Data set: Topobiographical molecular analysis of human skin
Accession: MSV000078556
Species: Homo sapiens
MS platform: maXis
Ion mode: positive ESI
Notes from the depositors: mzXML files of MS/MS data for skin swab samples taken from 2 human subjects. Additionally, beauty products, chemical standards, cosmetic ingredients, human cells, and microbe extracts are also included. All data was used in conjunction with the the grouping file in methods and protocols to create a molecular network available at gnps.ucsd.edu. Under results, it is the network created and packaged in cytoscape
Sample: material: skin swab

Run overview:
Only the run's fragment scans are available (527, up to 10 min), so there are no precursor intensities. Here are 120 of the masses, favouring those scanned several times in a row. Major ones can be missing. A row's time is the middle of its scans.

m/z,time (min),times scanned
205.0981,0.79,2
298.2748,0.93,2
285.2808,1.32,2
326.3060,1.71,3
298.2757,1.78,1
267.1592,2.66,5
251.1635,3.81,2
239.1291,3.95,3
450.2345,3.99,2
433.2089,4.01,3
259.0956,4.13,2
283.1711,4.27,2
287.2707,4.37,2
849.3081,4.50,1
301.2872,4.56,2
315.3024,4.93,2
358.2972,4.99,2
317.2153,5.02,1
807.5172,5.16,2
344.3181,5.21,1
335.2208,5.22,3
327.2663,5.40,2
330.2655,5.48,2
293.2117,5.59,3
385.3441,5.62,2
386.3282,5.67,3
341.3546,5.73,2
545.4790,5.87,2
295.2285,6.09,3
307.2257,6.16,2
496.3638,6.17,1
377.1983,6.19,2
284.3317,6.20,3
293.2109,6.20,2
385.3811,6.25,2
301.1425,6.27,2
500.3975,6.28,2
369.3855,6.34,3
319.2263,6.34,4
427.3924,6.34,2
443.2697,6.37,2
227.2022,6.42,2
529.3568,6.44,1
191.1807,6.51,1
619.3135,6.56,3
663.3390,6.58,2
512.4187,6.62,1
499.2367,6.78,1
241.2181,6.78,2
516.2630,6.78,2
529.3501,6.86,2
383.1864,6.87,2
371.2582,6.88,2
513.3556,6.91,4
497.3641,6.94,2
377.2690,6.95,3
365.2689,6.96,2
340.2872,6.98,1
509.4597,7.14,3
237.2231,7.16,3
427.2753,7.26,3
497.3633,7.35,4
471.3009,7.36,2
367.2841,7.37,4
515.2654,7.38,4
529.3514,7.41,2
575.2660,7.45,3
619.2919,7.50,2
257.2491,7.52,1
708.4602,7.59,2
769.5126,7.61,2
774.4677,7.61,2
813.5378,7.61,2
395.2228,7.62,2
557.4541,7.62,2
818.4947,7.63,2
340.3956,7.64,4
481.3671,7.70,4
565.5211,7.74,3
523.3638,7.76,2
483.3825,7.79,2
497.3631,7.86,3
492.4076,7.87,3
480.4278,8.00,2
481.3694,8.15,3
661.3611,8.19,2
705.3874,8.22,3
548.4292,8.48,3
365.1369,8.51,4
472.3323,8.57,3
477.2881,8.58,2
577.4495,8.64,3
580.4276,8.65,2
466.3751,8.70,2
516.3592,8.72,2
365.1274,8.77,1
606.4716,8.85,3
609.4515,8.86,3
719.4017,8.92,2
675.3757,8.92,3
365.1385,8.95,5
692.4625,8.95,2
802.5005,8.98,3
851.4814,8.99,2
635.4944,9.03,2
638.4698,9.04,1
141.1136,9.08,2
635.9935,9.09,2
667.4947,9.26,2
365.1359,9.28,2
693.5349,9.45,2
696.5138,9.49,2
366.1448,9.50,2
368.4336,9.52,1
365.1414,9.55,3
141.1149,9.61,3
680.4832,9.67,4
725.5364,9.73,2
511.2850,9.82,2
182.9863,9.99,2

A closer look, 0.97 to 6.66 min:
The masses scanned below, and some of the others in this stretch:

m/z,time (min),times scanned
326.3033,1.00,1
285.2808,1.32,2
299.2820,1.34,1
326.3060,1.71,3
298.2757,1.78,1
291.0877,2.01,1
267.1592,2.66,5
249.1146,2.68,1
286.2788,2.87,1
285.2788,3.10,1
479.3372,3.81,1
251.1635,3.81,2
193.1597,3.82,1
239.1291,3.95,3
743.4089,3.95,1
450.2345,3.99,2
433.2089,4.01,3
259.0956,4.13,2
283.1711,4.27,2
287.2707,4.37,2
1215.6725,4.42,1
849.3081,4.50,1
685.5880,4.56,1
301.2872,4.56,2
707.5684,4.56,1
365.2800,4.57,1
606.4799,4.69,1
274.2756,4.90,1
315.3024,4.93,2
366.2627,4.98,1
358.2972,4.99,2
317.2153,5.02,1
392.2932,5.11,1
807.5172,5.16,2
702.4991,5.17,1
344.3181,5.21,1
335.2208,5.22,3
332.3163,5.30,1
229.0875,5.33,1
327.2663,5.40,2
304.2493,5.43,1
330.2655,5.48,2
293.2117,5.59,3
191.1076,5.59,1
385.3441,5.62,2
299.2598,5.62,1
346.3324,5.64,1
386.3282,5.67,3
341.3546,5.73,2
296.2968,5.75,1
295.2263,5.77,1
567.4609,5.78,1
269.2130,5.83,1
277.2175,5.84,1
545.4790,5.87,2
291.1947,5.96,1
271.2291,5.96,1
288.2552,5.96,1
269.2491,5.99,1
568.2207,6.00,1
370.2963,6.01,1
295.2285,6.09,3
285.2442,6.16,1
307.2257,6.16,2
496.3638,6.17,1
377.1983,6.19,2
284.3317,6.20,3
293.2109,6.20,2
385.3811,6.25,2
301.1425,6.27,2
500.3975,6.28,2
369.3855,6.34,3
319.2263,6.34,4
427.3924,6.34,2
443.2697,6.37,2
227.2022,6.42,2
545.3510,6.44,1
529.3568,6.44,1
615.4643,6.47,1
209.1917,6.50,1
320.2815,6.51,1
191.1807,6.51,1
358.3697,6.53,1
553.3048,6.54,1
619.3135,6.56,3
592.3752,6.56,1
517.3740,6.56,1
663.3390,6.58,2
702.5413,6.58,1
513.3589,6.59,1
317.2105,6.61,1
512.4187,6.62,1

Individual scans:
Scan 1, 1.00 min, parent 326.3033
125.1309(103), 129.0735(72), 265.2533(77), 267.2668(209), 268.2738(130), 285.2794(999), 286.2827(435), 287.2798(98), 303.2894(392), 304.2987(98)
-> Composition C20H40NO2+; not identified further. (p = 0.95).
Peaks:
  125.1309 C9H17+
  265.2533 C18H33O+ loss of C2H7NO
  267.2668 C18H35O+ loss of C2H5NO
  285.2794 C18H37O2+ loss of C2H3N

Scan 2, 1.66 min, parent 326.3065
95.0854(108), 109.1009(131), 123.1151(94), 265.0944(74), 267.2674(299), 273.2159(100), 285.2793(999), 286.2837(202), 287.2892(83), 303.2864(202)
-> Composition C20H40NO2+; not identified further. (p = 0.95).
Peaks:
  95.0854 C7H11+
  109.1009 C8H13+
  123.1151 C9H15+
  267.2674 C18H35O+ loss of C2H5NO
  285.2793 C18H37O2+ loss of C2H3N

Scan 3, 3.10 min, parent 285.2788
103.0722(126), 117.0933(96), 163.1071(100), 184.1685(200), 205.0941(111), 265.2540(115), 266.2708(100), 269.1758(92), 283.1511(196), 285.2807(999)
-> Tentative composition C18H37O2+. A better scan would help confirm this.

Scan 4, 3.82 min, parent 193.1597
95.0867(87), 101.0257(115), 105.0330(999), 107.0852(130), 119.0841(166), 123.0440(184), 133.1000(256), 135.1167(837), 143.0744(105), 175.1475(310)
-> Tentative composition C13H21O+. (p = 0.86).
Peaks:
  95.0867 C7H11+ loss of C6H10O
  107.0852 C8H11+ loss of C5H10O
  119.0841 C9H11+ loss of C4H10O
  133.1000 C10H13+ loss of C3H8O
  135.1167 C10H15+ loss of C3H6O
  175.1475 C13H19+ loss of H2O
Candidates for C13H20O [M+H]+, with the chance of each:
  beta-ionone, CC(=O)C=CC1=C(C)CCCC1(C)C (24%)
  Ionone, CC(=O)C=CC1C(C)=CCCC1(C)C (9%)
  4-(3,5,6-trimethylcyclohex-2-en-1-yl)but-3-en-2-one, CC(=O)C=CC1C=C(C)CC(C)C1C (5%)
  CC1(C)CCCC2=C1CC(C=O)CC2 (4%)
  not listed (58%)

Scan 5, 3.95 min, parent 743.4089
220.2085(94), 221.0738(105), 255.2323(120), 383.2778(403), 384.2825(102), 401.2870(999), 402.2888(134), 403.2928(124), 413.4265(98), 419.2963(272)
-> Tentative composition C34H63O17+. (p = 0.50).
Peaks:
  255.2323 C16H31O2+
  383.2778 C22H39O5+
  401.2870 C22H41O6+
  419.2963 C22H43O7+

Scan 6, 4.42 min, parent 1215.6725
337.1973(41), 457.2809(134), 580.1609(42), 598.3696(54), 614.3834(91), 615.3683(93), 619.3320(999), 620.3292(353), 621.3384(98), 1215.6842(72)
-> Tentative composition C56H104NaO26+. Another ion of the same compound would help confirm this. Some main peaks are unassigned, so the spectrum may be mixed.

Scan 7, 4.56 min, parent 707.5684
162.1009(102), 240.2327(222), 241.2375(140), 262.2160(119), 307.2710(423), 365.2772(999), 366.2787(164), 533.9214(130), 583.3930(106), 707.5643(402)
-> Tentative composition C38H76N4NaO6+. A better scan would help confirm this. (p = 0.89).
Peaks:
  240.2327 C15H30NO+
  241.2375 C13H29N4+
  262.2160 C17H28NO+
  707.5643 precursor

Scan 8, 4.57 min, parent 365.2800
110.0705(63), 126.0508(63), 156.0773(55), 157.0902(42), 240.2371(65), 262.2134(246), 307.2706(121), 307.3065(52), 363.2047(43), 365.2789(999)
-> [M+Na]+ of C19H38N2O3; a weak lead is Lauramidopropyl betaine, CCCCCCCCCCCC(=O)NCCC[N+](C)(C)CC(=O)[O-] or something close to it. (p = 0.58).
Peaks:
  126.0508 C4H9NNaO2+
  365.2789 precursor

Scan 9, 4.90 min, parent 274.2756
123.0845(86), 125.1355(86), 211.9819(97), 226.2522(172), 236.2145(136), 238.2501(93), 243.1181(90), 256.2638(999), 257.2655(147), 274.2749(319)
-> Tentative composition C16H36NO2+. (p = 0.60).
Peaks:
  226.2522 C15H32N+ loss of CH4O2
  238.2501 C16H32N+ loss of 2 H2O
  256.2638 C16H34NO+ loss of H2O
  274.2749 precursor

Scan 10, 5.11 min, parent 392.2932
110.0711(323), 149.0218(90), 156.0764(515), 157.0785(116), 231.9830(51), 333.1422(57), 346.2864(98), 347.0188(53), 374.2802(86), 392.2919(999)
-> [M+H]+ of C22H37N3O3; a weak lead is His-C16:1, CCCCCCC=CCCCCCCCC(=O)NC(Cc1ncc[nH]1)C(=O)O or something close to it. (p = 0.58). Class: Carboxylic acids and derivatives.
Peaks:
  110.0711 C5H8N3+
  149.0218 C8H5O3+
  156.0764 C6H10N3O2+
  346.2864 C21H36N3O+ loss of CH2O2
  374.2802 C22H36N3O2+ loss of H2O
  392.2919 precursor
Candidates for C22H37N3O3 [M+H]+, with the chance of each:
  His-C16:1, CCCCCCC=CCCCCCCCC(=O)NC(Cc1ncc[nH]1)C(=O)O (21%)
  not listed (79%)

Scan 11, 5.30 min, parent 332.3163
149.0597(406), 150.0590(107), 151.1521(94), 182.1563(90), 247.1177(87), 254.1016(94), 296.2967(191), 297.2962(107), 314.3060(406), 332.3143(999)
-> Tentative composition C19H42NO3+.

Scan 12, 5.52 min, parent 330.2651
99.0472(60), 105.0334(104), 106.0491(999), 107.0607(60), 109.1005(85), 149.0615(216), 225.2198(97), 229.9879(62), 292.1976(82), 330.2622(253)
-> Composition C18H36NO4+; not identified further. (p = 0.95).
Peaks:
  105.0334 C7H5O+
  106.0491 C3H8NO3+
  109.1005 C8H13+
  225.2198 C15H29O+
  330.2622 precursor

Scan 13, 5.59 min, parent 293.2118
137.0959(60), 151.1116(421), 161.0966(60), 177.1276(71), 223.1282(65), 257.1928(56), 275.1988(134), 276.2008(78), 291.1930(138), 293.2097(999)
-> Composition C18H29O3+; not identified further. (p = 0.94).
Peaks:
  137.0959 C9H13O+
  151.1116 C10H15O+
  161.0966 C11H13O+
  177.1276 C12H17O+
  275.1988 C18H27O2+ loss of H2O
  293.2097 precursor

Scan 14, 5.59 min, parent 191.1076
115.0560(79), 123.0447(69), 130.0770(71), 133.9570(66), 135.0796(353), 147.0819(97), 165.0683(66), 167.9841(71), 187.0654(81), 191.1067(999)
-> Tentative composition C12H15O2+. A better scan would help confirm this.

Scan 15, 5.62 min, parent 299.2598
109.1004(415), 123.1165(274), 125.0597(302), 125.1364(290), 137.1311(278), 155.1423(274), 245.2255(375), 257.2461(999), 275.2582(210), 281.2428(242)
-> Tentative composition C18H35O3+. (p = 0.68).
Peaks:
  109.1004 C8H13+
  123.1165 C9H15+
  125.0597 C7H9O2+
  137.1311 C10H17+
  155.1423 C10H19O+
  245.2255 C18H29+ loss of 3 H2O
  257.2461 C16H33O2+ loss of C2H2O
  281.2428 C18H33O2+ loss of H2O

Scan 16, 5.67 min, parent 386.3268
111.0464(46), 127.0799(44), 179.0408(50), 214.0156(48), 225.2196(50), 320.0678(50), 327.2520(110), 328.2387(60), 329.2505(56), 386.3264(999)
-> Tentative composition C22H44NO4+.

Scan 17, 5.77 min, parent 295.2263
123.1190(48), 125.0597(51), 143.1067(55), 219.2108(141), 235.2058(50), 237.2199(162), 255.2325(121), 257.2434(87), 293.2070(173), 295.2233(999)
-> Tentative composition C18H31O3+.

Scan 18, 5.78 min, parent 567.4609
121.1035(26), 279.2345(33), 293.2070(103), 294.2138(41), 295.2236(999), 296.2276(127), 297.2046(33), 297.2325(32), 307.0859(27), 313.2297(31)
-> Composition C32H64NaO6+; not identified further. Another ion of the same compound would help confirm this. (p = 0.91)

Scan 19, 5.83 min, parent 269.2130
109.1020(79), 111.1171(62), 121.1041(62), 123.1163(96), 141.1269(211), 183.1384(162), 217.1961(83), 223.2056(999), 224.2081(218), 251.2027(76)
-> Tentative composition C16H29O3+. A better scan would help confirm this. (p = 0.74).
Peaks:
  109.1020 C8H13+
  111.1171 C8H15+
  123.1163 C9H15+
  141.1269 C9H17O+
  183.1384 C11H19O2+ loss of C5H10O
  223.2056 C15H27O+ loss of CH2O2

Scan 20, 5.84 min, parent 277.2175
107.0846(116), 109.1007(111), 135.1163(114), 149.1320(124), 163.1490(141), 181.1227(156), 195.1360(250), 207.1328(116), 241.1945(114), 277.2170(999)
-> Composition C18H29O2+; not identified further. (p = 0.99).
Peaks:
  107.0846 C8H11+
  109.1007 C8H13+
  135.1163 C10H15+
  149.1320 C11H17+
  163.1490 C12H19+
  181.1227 C11H17O2+ loss of C7H12
  195.1360 C12H19O2+ loss of C6H10
  241.1945 C18H25+ loss of 2 H2O
  277.2170 precursor

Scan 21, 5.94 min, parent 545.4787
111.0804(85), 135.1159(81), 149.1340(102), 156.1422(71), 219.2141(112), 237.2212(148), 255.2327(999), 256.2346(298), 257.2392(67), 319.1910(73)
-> Tentative composition C32H65O6+. (p = 0.59).
Peaks:
  111.0804 C7H11O+
  135.1159 C10H15+
  237.2212 C16H29O+
  255.2327 C16H31O2+

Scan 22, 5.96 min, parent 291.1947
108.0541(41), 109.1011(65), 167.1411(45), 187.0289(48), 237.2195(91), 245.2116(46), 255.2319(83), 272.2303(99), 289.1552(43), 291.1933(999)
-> Tentative composition C16H28NaO3+. Another ion of the same compound would help confirm this.

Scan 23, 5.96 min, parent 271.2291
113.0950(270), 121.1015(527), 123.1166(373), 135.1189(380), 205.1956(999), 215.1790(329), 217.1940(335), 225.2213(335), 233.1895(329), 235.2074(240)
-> Tentative composition C16H31O3+. (p = 0.78).
Peaks:
  113.0950 C7H13O+
  121.1015 C9H13+
  123.1166 C9H15+
  205.1956 C15H25+
  217.1940 C16H25+ loss of 3 H2O
  225.2213 C15H29O+ loss of CH2O2

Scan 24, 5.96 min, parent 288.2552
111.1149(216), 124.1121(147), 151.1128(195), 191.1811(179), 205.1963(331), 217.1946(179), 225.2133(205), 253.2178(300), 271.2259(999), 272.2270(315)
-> Tentative composition C16H34NO3+.

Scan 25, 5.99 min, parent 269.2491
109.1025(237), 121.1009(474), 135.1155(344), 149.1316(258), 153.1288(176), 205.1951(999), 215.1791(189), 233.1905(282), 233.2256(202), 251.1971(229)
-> Tentative composition C17H33O2+. (p = 0.61).
Peaks:
  121.1009 C9H13+
  135.1155 C10H15+
  205.1951 C15H25+
  233.2256 C17H29+ loss of 2 H2O

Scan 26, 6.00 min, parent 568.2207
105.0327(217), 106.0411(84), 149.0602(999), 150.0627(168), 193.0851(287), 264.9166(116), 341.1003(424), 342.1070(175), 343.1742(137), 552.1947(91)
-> Ion C30H34NO10+, likely [M+NH4]+ of C30H30O10; structure open. A better scan would help confirm this. (p = 0.85).
Peaks:
  105.0327 C7H5O+
  149.0602 C9H9O2+
  193.0851 C11H13O3+
  341.1003 C19H17O6+
  343.1742 C17H27O7+
Candidates for C30H30O10 [M+NH4]+, with the chance of each:
  O=C(OCCOCCOC(=O)c1ccccc1C(=O)OCCOCCOC(=O)c1ccccc1)c1ccccc1 (in silico) (12%)
  O=C(OCCOCCOC(=O)c1ccc(C(=O)OCCOCCOC(=O)c2ccccc2)cc1)c1ccccc1 (in silico) (4%)
  not listed (84%)

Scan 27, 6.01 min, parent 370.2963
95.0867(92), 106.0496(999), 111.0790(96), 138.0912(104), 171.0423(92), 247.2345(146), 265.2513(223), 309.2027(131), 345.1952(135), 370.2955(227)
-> Composition C21H40NO4+; not identified further. (p = 0.94).
Peaks:
  95.0867 C7H11+
  106.0496 C3H8NO3+
  111.0790 C7H11O+
  138.0912 C8H12NO+
  265.2513 C18H33O+
  370.2955 precursor

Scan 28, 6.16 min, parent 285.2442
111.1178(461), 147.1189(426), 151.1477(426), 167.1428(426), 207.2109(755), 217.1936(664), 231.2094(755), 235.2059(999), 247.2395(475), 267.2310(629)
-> Tentative composition C17H33O3+. (p = 0.59).
Peaks:
  111.1178 C8H15+
  151.1477 C11H19+
  167.1428 C11H19O+
  207.2109 C15H27+ loss of C2H6O3
  217.1936 C16H25+
  231.2094 C17H27+ loss of 3 H2O
  235.2059 C16H27O+
  267.2310 C17H31O2+ loss of H2O

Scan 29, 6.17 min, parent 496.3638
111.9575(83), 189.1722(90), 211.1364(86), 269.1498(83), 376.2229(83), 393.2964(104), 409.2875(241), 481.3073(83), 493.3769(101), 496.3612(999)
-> Tentative composition C26H51NNaO6+. Another ion of the same compound would help confirm this.

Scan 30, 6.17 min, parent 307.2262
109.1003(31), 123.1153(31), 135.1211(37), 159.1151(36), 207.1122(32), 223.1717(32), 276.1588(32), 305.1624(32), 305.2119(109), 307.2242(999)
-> Tentative composition C19H31O3+. A better scan would help confirm this.

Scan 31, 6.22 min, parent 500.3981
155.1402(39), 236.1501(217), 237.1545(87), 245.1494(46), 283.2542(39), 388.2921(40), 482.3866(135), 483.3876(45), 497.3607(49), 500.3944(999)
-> Tentative composition C28H54NO6+.

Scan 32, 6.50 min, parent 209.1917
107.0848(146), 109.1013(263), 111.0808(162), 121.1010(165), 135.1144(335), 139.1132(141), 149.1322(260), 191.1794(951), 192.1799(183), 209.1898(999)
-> Composition C14H25O+; not identified further. (p = 1.00).
Peaks:
  107.0848 C8H11+
  109.1013 C8H13+
  111.0808 C7H11O+ loss of C7H14
  121.1010 C9H13+ loss of C5H12O
  135.1144 C10H15+ loss of C4H10O
  149.1322 C11H17+ loss of C3H8O
  191.1794 C14H23+ loss of H2O
  209.1898 precursor

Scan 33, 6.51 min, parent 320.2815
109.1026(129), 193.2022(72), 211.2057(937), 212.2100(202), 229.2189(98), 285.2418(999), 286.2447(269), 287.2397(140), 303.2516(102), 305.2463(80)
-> Likely the lipid MG 14:0 (C17H34O4, [M+NH4]+). (p = 0.84).
Peaks:
  211.2057 C14H27O+
  285.2418 C17H33O3+ loss of H2O + NH3
  303.2516 C17H35O4+ loss of NH3

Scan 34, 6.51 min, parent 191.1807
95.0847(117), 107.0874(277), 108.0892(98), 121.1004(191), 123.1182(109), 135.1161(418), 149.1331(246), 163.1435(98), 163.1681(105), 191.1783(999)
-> Composition C14H23+; not identified further. Possibly formed in the source.

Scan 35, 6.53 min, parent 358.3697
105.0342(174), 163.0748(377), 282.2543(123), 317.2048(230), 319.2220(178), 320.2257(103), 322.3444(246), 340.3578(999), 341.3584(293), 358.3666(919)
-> Tentative composition C22H48NO2+.

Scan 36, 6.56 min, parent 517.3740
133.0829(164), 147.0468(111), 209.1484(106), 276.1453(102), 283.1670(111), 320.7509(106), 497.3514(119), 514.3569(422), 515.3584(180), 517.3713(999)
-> Tentative composition C26H54NaO8+. Another ion of the same compound would help confirm this.

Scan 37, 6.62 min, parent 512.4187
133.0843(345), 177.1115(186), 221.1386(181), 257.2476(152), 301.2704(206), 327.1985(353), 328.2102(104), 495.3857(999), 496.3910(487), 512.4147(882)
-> Ion C26H58NO8+, likely [M+NH4]+ of C26H54O8; structure open. (p = 0.93). Class: Organooxygen compounds.
Peaks:
  133.0843 C6H13O3+
  177.1115 C8H17O4+
  221.1386 C10H21O5+
  257.2476 C16H33O2+
  327.1985 C14H31O8+
  495.3857 C26H55O8+ loss of NH3
  512.4147 precursor
Candidates for C26H54O8 [M+NH4]+, with the chance of each:
  Dodecylheptaglycol, CCCCCCCCCCCCOCCOCCOCCOCCOCCOCCOCCO (42%)
  not listed (58%)

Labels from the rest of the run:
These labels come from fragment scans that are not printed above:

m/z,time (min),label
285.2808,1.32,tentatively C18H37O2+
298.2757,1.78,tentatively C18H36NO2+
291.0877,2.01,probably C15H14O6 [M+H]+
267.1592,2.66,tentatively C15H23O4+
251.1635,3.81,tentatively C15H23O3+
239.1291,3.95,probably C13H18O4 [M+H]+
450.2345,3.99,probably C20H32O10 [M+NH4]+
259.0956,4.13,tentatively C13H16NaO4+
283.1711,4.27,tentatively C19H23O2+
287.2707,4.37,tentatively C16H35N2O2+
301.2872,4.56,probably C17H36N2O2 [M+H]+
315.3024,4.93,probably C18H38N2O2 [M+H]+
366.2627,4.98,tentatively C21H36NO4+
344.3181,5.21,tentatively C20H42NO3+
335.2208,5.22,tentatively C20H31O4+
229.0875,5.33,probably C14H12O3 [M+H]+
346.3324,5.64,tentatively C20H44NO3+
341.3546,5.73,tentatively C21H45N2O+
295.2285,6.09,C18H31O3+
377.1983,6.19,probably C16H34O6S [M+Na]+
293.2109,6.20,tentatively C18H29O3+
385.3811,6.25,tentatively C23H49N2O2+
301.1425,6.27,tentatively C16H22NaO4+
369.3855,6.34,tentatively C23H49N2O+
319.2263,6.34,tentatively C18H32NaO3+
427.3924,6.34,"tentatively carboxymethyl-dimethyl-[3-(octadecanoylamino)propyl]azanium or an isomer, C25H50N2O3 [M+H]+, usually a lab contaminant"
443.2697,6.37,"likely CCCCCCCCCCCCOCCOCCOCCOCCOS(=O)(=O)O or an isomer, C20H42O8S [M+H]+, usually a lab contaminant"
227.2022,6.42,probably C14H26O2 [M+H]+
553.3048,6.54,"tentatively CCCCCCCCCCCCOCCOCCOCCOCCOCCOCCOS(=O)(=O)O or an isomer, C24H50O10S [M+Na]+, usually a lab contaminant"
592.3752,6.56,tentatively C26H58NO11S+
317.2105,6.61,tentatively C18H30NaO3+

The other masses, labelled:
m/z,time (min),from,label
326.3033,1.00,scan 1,C20H40NO2+
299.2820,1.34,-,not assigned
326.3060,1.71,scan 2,C20H40NO2+
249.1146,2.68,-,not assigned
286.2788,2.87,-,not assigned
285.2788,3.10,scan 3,tentatively C18H37O2+
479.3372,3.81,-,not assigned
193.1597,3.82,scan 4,tentatively C13H21O+
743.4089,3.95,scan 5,tentatively C34H63O17+
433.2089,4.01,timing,probably [M+H]+ of the molecule that gives 450.2345 (C20H32O10)
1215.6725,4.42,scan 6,tentatively C56H104NaO26+ (the spectrum may be mixed)
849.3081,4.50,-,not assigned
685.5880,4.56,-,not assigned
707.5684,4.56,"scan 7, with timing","probably [2M+Na]+ of the molecule that gives 365.2800 (tentatively Lauramidopropyl betaine or an isomer), usually a lab contaminant"
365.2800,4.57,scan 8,"tentatively Lauramidopropyl betaine or an isomer, C19H38N2O3 [M+Na]+, usually a lab contaminant"
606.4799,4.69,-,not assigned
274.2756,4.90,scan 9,tentatively C16H36NO2+
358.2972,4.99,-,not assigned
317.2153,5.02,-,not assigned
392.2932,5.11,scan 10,"tentatively His-C16:1 or an isomer, C22H37N3O3 [M+H]+"
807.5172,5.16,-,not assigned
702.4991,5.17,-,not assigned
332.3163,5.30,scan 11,tentatively C19H42NO3+
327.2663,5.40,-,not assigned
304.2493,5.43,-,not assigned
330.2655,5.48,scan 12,C18H36NO4+
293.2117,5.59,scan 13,C18H29O3+
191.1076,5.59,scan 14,tentatively C12H15O2+
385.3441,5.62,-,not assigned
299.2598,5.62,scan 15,tentatively C18H35O3+
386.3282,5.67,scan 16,tentatively C22H44NO4+
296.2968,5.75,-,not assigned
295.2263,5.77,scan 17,tentatively C18H31O3+
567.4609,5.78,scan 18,probably C32H64NaO6+
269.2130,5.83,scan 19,tentatively C16H29O3+
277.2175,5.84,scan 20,C18H29O2+
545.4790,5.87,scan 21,tentatively C32H65O6+
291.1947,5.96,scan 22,tentatively C16H28NaO3+
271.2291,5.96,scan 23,tentatively C16H31O3+
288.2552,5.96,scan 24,tentatively C16H34NO3+
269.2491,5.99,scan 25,tentatively C17H33O2+
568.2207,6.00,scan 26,probably C30H30O10 [M+NH4]+
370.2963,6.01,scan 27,C21H40NO4+
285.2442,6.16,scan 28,tentatively C17H33O3+
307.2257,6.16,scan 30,tentatively C19H31O3+
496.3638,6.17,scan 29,tentatively C26H51NNaO6+
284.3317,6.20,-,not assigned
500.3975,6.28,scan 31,tentatively C28H54NO6+
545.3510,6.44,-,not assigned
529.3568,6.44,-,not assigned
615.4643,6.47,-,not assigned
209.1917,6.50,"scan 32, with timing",probably [M+H-H2O]+ of the molecule that gives 227.2022 (C14H26O2)
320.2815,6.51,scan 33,"likely MG 14:0, C17H34O4 [M+NH4]+"
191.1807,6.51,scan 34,probably C14H23+
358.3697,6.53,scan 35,tentatively C22H48NO2+
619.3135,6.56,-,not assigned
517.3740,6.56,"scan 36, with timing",probably [M+Na]+ of the molecule that gives 512.4187 (C26H54O8)
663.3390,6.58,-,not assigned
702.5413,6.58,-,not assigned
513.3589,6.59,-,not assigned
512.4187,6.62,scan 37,probably C26H54O8 [M+NH4]+

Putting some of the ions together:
- At 3.99 min, 2 masses probably come from one molecule, C20H32O10: 450.2345 [M+NH4]+ and 433.2089 [M+H]+.
- At 4.57 min, 2 masses probably come from one molecule, tentatively Lauramidopropyl betaine or an isomer (C19H38N2O3), usually a lab contaminant: 365.2800 [M+Na]+ and 707.5684 [2M+Na]+.
- At 6.42 min, 2 masses probably come from one molecule, C14H26O2: 227.2022 [M+H]+ and 209.1917 [M+H-H2O]+.
- At 6.62 min, 2 masses probably come from one molecule, C26H54O8: 512.4187 [M+NH4]+ and 517.3740 [M+Na]+.